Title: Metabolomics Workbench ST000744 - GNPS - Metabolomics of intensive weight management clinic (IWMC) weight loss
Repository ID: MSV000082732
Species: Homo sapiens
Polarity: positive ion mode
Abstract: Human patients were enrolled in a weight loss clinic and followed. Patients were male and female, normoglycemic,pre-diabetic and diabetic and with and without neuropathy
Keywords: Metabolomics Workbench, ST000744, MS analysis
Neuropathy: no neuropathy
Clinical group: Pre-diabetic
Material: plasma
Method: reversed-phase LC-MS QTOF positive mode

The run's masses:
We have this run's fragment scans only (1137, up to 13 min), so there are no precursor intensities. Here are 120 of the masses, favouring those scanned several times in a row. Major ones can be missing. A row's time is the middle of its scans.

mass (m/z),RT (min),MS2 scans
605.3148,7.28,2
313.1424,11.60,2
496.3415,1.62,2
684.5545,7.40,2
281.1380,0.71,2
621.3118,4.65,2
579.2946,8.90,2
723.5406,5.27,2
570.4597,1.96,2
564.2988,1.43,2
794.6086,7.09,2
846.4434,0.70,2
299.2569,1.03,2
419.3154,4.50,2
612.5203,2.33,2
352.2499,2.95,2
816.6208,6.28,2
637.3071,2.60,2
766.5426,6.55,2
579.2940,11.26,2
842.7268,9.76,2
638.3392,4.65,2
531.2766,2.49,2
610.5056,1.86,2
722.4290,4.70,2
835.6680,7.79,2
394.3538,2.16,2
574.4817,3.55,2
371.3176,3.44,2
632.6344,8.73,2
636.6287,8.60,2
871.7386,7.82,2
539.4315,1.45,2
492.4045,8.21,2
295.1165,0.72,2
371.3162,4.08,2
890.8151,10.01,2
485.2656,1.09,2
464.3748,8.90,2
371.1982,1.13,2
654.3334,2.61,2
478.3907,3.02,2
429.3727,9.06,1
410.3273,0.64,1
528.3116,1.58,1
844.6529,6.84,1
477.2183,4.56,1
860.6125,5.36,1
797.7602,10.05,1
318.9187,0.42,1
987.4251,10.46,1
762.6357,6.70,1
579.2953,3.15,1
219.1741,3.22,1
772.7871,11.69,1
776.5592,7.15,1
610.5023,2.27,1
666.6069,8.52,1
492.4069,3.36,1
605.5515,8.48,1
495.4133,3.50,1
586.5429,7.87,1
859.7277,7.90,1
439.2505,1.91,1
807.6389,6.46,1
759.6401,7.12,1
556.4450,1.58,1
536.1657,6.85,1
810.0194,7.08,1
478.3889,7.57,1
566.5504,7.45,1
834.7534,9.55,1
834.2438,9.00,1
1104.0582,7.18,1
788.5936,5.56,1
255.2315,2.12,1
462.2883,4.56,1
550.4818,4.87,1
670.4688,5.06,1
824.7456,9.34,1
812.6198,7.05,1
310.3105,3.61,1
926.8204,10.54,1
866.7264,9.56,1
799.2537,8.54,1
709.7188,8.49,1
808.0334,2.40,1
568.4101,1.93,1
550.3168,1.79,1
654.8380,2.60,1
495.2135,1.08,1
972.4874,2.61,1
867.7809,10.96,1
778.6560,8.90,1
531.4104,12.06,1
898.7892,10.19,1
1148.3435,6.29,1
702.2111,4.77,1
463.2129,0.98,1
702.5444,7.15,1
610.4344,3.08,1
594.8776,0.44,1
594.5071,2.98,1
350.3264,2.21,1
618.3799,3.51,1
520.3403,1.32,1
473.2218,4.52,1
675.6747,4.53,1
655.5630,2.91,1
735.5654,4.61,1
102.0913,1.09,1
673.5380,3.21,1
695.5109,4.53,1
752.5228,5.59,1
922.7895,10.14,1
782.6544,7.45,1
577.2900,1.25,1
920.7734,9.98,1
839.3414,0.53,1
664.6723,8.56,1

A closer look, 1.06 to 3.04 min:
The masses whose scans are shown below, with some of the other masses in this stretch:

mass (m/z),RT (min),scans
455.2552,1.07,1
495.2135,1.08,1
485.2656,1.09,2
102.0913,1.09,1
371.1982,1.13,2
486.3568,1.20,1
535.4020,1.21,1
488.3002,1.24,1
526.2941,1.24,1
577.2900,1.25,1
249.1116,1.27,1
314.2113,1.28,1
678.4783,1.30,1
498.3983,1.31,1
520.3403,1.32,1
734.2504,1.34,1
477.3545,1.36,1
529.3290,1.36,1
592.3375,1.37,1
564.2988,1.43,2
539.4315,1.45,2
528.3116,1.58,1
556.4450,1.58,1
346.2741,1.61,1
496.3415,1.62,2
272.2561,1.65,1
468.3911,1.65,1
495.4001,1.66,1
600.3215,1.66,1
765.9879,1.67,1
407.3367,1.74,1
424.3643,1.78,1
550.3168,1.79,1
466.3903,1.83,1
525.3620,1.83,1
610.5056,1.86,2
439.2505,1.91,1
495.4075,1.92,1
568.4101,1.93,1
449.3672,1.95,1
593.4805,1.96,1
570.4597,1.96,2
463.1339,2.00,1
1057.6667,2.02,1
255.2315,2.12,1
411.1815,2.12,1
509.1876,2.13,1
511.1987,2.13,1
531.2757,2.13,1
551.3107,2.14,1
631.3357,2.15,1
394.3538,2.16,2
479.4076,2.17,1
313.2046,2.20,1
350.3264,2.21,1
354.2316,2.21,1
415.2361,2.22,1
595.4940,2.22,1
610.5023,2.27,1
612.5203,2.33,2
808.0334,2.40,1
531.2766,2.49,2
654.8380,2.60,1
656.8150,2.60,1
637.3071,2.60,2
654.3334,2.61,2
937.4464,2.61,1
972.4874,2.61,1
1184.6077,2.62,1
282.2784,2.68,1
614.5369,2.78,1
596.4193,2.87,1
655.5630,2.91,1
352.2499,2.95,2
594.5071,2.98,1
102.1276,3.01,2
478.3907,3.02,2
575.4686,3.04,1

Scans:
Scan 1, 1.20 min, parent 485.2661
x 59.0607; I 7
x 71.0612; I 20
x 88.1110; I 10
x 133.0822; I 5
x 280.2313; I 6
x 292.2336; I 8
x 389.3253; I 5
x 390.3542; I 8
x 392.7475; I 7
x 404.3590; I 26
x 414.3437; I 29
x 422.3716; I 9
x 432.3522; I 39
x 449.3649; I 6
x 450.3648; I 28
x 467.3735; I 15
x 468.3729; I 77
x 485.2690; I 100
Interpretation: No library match. No confident formula. Fragments with one fitting formula: 88.1110 C5H14N+, 71.0612 C3H7N2+, 59.0607 C2H7N2+.

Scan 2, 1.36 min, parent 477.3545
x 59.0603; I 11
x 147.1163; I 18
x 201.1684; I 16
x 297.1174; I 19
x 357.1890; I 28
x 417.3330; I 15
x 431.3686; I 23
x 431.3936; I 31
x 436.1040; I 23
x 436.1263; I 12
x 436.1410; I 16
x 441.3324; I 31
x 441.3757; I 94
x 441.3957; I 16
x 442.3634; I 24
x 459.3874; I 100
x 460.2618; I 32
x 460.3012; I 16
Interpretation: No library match. No confident formula. Losses from the precursor: HCl to 441.3757, 2 H2O to 441.3324, C2H4O2 to 417.3330. Fragments with one fitting formula: 147.1163 C11H15+, 59.0603 C2H7N2+.

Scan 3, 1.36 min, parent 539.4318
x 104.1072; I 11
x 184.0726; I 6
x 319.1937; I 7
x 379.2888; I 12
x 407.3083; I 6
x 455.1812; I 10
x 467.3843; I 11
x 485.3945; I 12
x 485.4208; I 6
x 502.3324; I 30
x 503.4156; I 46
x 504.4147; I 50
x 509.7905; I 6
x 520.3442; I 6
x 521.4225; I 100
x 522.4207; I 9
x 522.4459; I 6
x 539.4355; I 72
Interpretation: Ion formula probably C32H59O6+.
Peak assignments:
467.3843: C32H51O2+
485.3945: C32H53O3+ (3 H2O lost)
485.4208: C29H57O5+ (C3H2O lost)
521.4225: C32H57O5+ (H2O lost)
539.4355: C32H59O6+ precursor

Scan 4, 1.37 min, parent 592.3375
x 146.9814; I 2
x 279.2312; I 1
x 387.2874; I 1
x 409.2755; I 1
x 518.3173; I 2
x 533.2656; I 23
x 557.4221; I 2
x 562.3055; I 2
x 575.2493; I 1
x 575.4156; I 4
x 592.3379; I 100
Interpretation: A weak lead: LPC 22:5, C30H52NO7P, [M+Na]+.
Peak assignments:
146.9814: C2H5NaO4P+
409.2755: C27H37O3+
533.2656: C27H43NaO7P+ (C3H9N lost)
592.3379: C30H52NNaO7P+ precursor

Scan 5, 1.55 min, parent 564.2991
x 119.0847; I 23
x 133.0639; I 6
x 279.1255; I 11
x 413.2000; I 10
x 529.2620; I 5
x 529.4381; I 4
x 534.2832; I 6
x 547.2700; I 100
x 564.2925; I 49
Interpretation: Ion formula probably C33H42NO7+.
Peak assignments:
119.0847: C9H11+
133.0639: C9H9O+
529.2620: C33H37O6+ (H2O + NH3 lost)
534.2832: C32H40NO6+ (CH2O lost)
547.2700: C33H39O7+ (NH3 lost)
564.2925: C33H42NO7+ precursor

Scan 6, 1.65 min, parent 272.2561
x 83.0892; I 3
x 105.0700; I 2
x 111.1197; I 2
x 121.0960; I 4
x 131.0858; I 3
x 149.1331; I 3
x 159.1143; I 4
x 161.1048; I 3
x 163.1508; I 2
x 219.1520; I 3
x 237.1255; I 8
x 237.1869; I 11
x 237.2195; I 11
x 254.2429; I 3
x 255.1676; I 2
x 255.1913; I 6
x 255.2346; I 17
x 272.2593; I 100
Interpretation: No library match. No confident formula. Losses from the precursor: H2O to 254.2429.

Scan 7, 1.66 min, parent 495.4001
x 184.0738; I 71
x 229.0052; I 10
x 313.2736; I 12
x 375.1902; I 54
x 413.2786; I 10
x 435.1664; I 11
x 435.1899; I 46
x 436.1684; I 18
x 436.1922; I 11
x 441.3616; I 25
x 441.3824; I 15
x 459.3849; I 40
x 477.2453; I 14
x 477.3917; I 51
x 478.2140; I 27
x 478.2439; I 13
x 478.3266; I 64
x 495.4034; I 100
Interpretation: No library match. No confident formula.

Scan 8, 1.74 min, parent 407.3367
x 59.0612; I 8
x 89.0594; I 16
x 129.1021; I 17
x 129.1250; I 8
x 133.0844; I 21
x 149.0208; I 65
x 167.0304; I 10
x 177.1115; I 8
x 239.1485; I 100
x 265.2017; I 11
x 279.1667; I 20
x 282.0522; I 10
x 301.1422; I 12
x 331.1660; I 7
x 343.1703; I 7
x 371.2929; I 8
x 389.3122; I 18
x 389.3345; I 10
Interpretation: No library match. No confident formula. Fragments with one fitting formula: 89.0594 C4H9O2+, 59.0612 C2H7N2+. Possible markers: 89.0594 (polyethylene glycol unit).

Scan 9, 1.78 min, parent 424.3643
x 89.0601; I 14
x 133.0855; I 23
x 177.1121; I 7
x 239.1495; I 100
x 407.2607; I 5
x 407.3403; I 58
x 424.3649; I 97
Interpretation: [M+NH4]+ of C22H46O6; probably Laureth-5, CCCCCCCCCCCCOCCOCCOCCOCCOCCO or a near isomer.
Peak assignments:
239.1495: C10H23O6+ (C12H27N lost)
424.3649: C22H50NO6+ precursor

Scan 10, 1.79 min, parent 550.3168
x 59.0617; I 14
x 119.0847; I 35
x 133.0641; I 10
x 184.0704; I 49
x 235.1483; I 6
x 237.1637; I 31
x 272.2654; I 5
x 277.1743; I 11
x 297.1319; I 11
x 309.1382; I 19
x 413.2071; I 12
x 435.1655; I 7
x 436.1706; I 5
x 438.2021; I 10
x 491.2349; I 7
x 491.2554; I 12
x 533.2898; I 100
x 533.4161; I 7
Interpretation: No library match. Ranked ion formulas (unconfirmed): C25H48N3O8S+, score 0.14. Losses from the precursor: NH3 to 533.2898.

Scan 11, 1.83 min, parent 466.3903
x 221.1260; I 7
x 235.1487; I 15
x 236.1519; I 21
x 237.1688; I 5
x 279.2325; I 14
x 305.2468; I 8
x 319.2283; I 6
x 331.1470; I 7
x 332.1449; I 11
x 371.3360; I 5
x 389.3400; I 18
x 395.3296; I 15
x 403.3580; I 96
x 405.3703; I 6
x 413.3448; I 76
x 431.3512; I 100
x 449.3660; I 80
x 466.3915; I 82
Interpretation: A weak lead: FA 28:4;O2, C28H48O4, [M+NH4]+.
Peak assignments:
235.1487: C18H19+
279.2325: C18H31O2+ (C10H21NO2 lost)
305.2468: C20H33O2+ (C8H19NO2 lost)
389.3400: C26H45O2+ (C2H7NO2 lost)
395.3296: C28H43O+
403.3580: C27H47O2+ (CH5NO2 lost)
405.3703: C27H49O2+ (CH3NO2 lost)
431.3512: C28H47O3+ (H2O + NH3 lost)
466.3915: C28H52NO4+ precursor

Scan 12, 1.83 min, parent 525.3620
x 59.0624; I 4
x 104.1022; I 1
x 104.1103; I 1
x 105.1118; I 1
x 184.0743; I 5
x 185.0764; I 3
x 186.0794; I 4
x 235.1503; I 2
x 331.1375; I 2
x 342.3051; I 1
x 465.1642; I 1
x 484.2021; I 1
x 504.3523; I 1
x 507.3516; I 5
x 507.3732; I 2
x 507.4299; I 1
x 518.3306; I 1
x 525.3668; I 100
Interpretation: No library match. No confident formula. Losses from the precursor: H2O to 507.3516.

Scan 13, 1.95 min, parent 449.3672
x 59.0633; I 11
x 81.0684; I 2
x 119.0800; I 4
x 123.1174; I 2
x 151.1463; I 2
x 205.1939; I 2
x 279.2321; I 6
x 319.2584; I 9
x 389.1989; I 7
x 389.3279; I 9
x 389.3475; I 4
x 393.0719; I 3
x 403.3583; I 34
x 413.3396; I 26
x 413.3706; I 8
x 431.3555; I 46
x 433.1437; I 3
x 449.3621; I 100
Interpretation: Ion formula probably C28H49O4+. Another ion of the same compound would help confirm this.

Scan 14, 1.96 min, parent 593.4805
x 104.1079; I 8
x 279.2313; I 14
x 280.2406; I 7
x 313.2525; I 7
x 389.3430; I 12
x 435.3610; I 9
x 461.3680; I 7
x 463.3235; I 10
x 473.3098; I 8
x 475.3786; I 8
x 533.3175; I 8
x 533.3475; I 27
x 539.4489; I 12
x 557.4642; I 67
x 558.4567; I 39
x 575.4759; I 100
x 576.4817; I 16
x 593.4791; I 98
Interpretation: Ion formula C36H65O6+; adduct and structure open. This scan alone may not settle the call.

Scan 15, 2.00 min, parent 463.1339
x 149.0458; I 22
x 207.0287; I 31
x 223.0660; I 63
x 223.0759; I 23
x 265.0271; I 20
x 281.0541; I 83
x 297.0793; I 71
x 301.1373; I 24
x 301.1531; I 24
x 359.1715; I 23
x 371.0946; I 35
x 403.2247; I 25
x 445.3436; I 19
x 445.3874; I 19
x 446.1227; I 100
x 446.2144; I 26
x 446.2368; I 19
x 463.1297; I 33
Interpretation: Reads as siloxane background ion. This scan alone may not settle the call.

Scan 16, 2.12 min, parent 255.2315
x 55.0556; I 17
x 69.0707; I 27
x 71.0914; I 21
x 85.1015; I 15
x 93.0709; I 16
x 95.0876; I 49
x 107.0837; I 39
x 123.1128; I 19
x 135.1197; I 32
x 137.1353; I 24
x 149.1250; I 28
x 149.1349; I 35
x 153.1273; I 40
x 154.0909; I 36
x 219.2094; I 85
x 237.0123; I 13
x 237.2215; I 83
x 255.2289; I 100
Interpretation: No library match. No confident formula. Losses from the precursor: 2 H2O to 219.2094. Fragments with one fitting formula: 85.1015 C6H13+, 69.0707 C5H9+.

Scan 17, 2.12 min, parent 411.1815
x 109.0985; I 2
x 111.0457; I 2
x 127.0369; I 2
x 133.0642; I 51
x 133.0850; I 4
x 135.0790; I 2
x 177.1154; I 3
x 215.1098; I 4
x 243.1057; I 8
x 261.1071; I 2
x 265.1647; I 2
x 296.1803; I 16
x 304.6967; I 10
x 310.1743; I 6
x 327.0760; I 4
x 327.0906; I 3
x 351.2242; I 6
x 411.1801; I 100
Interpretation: Ion formula probably C24H27O6+.
Structure candidates for C24H26O6 [M+H]+, most likely first:
14% Cc1cc(C)cc(C(=O)OC2COC3C(OC(=O)c4cc(C)cc(C)c4)COC23)c1 (in silico)
86% other
Peak assignments:
133.0642: C9H9O+
135.0790: C9H11O+
411.1801: C24H27O6+ precursor

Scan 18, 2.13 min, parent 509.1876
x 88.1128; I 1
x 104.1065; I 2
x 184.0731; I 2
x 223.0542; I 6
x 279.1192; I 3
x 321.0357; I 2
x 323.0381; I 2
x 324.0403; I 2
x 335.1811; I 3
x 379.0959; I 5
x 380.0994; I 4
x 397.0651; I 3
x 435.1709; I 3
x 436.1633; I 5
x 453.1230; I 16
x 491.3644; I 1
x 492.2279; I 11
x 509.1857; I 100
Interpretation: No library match. No confident formula. Losses from the precursor: C4H8 to 453.1230. Fragments with one fitting formula: 104.1065 C5H14NO+, 88.1128 C5H14N+.

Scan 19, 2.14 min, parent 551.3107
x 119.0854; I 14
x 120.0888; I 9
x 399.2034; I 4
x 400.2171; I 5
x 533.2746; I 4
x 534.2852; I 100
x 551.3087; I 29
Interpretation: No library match. Ranked ion formulas (unconfirmed): C32H43N2O6+, score 0.14. Fragments with one fitting formula: 119.0854 C9H11+.

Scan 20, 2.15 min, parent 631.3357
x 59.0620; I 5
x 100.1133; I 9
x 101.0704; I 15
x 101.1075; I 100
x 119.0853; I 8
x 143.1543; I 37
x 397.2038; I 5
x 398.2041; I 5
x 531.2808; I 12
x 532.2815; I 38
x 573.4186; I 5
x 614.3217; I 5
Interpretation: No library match. No confident formula. Fragments with one fitting formula: 143.1543 C8H19N2+, 119.0853 C9H11+, 101.1075 C5H13N2+, 101.0704 C4H9N2O+.

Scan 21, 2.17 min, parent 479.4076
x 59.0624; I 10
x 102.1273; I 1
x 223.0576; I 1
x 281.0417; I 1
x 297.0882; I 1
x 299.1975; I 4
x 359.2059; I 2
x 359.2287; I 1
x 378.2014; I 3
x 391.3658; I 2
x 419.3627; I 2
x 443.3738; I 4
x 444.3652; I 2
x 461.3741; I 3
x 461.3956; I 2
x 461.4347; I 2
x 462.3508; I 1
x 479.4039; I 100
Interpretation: Ion formula probably C25H55N2O6+. Another ion of the same compound would help confirm this.

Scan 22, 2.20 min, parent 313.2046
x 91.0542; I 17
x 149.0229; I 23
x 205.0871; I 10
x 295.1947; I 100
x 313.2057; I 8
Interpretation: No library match. Ranked ion formulas (unconfirmed): C16H30N2O2P+, score 0.66. If right, neutral C16H29N2O2P, [M+H]+. Fragments with one fitting formula: 91.0542 C7H7+. Possible markers: 91.0542 (benzyl or tropylium).

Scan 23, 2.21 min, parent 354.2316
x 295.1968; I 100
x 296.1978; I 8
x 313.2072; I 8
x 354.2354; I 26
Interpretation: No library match. No confident formula.

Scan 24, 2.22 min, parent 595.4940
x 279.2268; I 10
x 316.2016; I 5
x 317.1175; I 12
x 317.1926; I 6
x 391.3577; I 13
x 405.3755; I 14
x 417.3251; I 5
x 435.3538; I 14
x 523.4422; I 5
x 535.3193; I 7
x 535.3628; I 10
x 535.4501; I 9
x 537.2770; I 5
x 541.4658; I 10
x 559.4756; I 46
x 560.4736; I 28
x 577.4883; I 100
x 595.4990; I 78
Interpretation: Ion formula probably C36H67O6+. This scan alone may not settle the call.

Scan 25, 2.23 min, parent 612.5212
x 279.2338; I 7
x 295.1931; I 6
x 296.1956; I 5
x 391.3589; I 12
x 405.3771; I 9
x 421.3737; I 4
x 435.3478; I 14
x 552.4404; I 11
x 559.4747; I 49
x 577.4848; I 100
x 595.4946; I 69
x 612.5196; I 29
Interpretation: Ion C36H70NO6+, likely [M+NH4]+ of C36H66O6; structure open.
Peak assignments:
391.3589: C26H47O2+
559.4747: C36H63O4+ (2 H2O + NH3 lost)
577.4848: C36H65O5+ (H2O + NH3 lost)
595.4946: C36H67O6+ (NH3 lost)
612.5196: C36H70NO6+ precursor

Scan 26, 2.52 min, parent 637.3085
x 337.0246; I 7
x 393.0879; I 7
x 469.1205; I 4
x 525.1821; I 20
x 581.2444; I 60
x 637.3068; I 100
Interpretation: Ion formula probably C33H51O8P2+. Another ion of the same compound would help confirm this.
Peak assignments:
393.0879: C15H23O8P2+
469.1205: C21H27O8P2+ (C12H24 lost)
525.1821: C25H35O8P2+ (C8H16 lost)
581.2444: C29H43O8P2+ (C4H8 lost)
637.3068: C33H51O8P2+ precursor

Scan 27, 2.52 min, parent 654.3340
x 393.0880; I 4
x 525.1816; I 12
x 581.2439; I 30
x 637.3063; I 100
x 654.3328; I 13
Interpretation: Tentatively CC(C)(C)c1ccc(OP2(=O)OCC3(CO2)COP(=O)(Oc2ccc(C(C)(C)C)cc2C(C)(C)C)OC3)c(C(C)(C)C)c1 (C33H50O8P2, [M+NH4]+).
Structure candidates for C33H50O8P2 [M+NH4]+, most likely first:
63% CC(C)(C)c1ccc(OP2(=O)OCC3(CO2)COP(=O)(Oc2ccc(C(C)(C)C)cc2C(C)(C)C)OC3)c(C(C)(C)C)c1
37% other
Peak assignments:
525.1816: C25H35O8P2+ (C8H19N lost)
581.2439: C29H43O8P2+ (C4H11N lost)
637.3063: C33H51O8P2+ (NH3 lost)
654.3328: C33H54NO8P2+ precursor

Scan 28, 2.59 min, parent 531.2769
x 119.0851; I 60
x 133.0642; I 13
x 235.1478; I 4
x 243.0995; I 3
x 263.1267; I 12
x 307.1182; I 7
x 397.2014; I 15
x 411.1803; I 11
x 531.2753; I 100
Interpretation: Ion formula probably C33H39O6+. Another ion of the same compound would help confirm this.
Peak assignments:
119.0851: C9H11+
133.0642: C9H9O+
235.1478: C18H19+
243.0995: C15H15O3+
263.1267: C15H19O4+
307.1182: C16H19O6+
397.2014: C24H29O5+ (C9H10O lost)
411.1803: C24H27O6+ (C9H12 lost)
531.2753: C33H39O6+ precursor

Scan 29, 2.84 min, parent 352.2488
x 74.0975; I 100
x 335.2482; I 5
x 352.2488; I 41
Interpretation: Ion formula C20H34NO4+; adduct and structure open. This scan alone may not settle the call.
Peak assignments:
74.0975: C4H12N+
352.2488: C20H34NO4+ precursor

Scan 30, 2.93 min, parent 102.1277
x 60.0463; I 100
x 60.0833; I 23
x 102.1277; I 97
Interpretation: Ion formula probably C6H16N+.

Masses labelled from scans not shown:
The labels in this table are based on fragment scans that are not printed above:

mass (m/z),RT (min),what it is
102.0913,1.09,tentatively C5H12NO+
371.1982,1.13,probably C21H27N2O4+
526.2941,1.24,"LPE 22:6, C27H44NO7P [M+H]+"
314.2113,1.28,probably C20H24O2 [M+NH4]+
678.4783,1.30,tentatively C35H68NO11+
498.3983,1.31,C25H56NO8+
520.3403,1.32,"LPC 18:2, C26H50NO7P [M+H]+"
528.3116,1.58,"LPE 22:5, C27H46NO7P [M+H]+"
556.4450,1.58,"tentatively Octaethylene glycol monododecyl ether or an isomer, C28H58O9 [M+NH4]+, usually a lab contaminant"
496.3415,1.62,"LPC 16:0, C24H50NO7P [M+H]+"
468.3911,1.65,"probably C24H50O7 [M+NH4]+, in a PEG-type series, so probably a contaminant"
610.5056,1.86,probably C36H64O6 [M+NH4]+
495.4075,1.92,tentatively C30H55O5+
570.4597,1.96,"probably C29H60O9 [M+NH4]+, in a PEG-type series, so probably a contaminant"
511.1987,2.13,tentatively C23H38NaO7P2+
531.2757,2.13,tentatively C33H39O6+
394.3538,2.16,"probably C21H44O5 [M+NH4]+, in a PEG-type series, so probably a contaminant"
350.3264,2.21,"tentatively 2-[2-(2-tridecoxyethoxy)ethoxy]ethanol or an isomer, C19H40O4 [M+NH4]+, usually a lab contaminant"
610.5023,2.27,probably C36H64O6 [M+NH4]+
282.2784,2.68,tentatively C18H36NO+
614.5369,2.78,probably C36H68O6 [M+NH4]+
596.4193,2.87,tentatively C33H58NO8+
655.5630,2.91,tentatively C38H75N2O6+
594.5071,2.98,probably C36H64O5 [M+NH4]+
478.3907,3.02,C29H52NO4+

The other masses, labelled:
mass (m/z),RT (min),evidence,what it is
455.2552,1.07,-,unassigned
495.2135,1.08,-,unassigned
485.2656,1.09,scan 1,unassigned
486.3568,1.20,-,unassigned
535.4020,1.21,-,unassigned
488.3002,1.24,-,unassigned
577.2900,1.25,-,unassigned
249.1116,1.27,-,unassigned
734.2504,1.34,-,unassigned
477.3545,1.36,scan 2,unassigned
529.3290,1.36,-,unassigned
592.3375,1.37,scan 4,"tentatively LPC 22:5, C30H52NO7P [M+Na]+"
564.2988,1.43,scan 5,tentatively C33H42NO7+
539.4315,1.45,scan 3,tentatively C32H59O6+
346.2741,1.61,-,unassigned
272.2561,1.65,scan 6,unassigned
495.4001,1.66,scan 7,unassigned
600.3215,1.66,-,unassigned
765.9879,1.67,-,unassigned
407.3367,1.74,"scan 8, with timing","probably [M+H]+ of the molecule that gives 424.3643 (likely Laureth-5 or an isomer), usually a lab contaminant"
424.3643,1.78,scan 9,"likely Laureth-5 or an isomer, C22H46O6 [M+NH4]+, usually a lab contaminant"
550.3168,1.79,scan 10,unassigned
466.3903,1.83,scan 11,"tentatively FA 28:4;O2, C28H48O4 [M+NH4]+"
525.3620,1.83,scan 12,unassigned
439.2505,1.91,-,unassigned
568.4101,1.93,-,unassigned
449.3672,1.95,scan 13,tentatively C28H49O4+
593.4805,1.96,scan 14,probably C36H65O6+
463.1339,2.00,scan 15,probably a siloxane background ion
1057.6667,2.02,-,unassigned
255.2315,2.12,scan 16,unassigned
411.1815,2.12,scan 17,tentatively C24H27O6+
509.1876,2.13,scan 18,unassigned
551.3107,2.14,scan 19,unassigned
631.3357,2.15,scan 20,unassigned
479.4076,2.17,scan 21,tentatively C25H55N2O6+
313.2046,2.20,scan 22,unassigned
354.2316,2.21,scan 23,unassigned
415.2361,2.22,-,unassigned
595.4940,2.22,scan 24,tentatively C36H67O6+
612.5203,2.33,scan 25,probably C36H66O6 [M+NH4]+
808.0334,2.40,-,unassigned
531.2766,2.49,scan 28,tentatively C33H39O6+
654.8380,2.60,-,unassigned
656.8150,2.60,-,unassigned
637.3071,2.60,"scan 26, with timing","probably [M+H]+ of the molecule that gives 654.3334 (C33H50O8P2), usually a lab contaminant"
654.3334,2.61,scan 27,"tentatively CC(C)(C)c1ccc(OP2(=O)OCC3(CO2)COP(=O)(Oc2ccc(C(C)(C)C)cc2C(C)(C)C)OC3)c(C(C)(C)C)c1, C33H50O8P2 [M+NH4]+, usually a lab contaminant"
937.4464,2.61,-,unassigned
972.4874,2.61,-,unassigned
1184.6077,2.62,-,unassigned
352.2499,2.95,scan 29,probably C20H34NO4+
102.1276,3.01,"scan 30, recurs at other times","tentatively C6H16N+ (perhaps background, or a peak's tail)"
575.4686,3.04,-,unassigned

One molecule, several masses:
- At 1.78 min, 2 masses probably come from one molecule, likely Laureth-5 or an isomer (C22H46O6), usually a lab contaminant: 424.3643 [M+NH4]+ and 407.3367 [M+H]+.
- At 2.61 min, 2 masses probably come from one molecule, tentatively CC(C)(C)c1ccc(OP2(=O)OCC3(CO2)COP(=O)(Oc2ccc(C(C)(C)C)cc2C(C)(C)C)OC3)c(C(C)(C)C)c1 (C33H50O8P2), usually a lab contaminant: 654.3334 [M+NH4]+ and 637.3071 [M+H]+.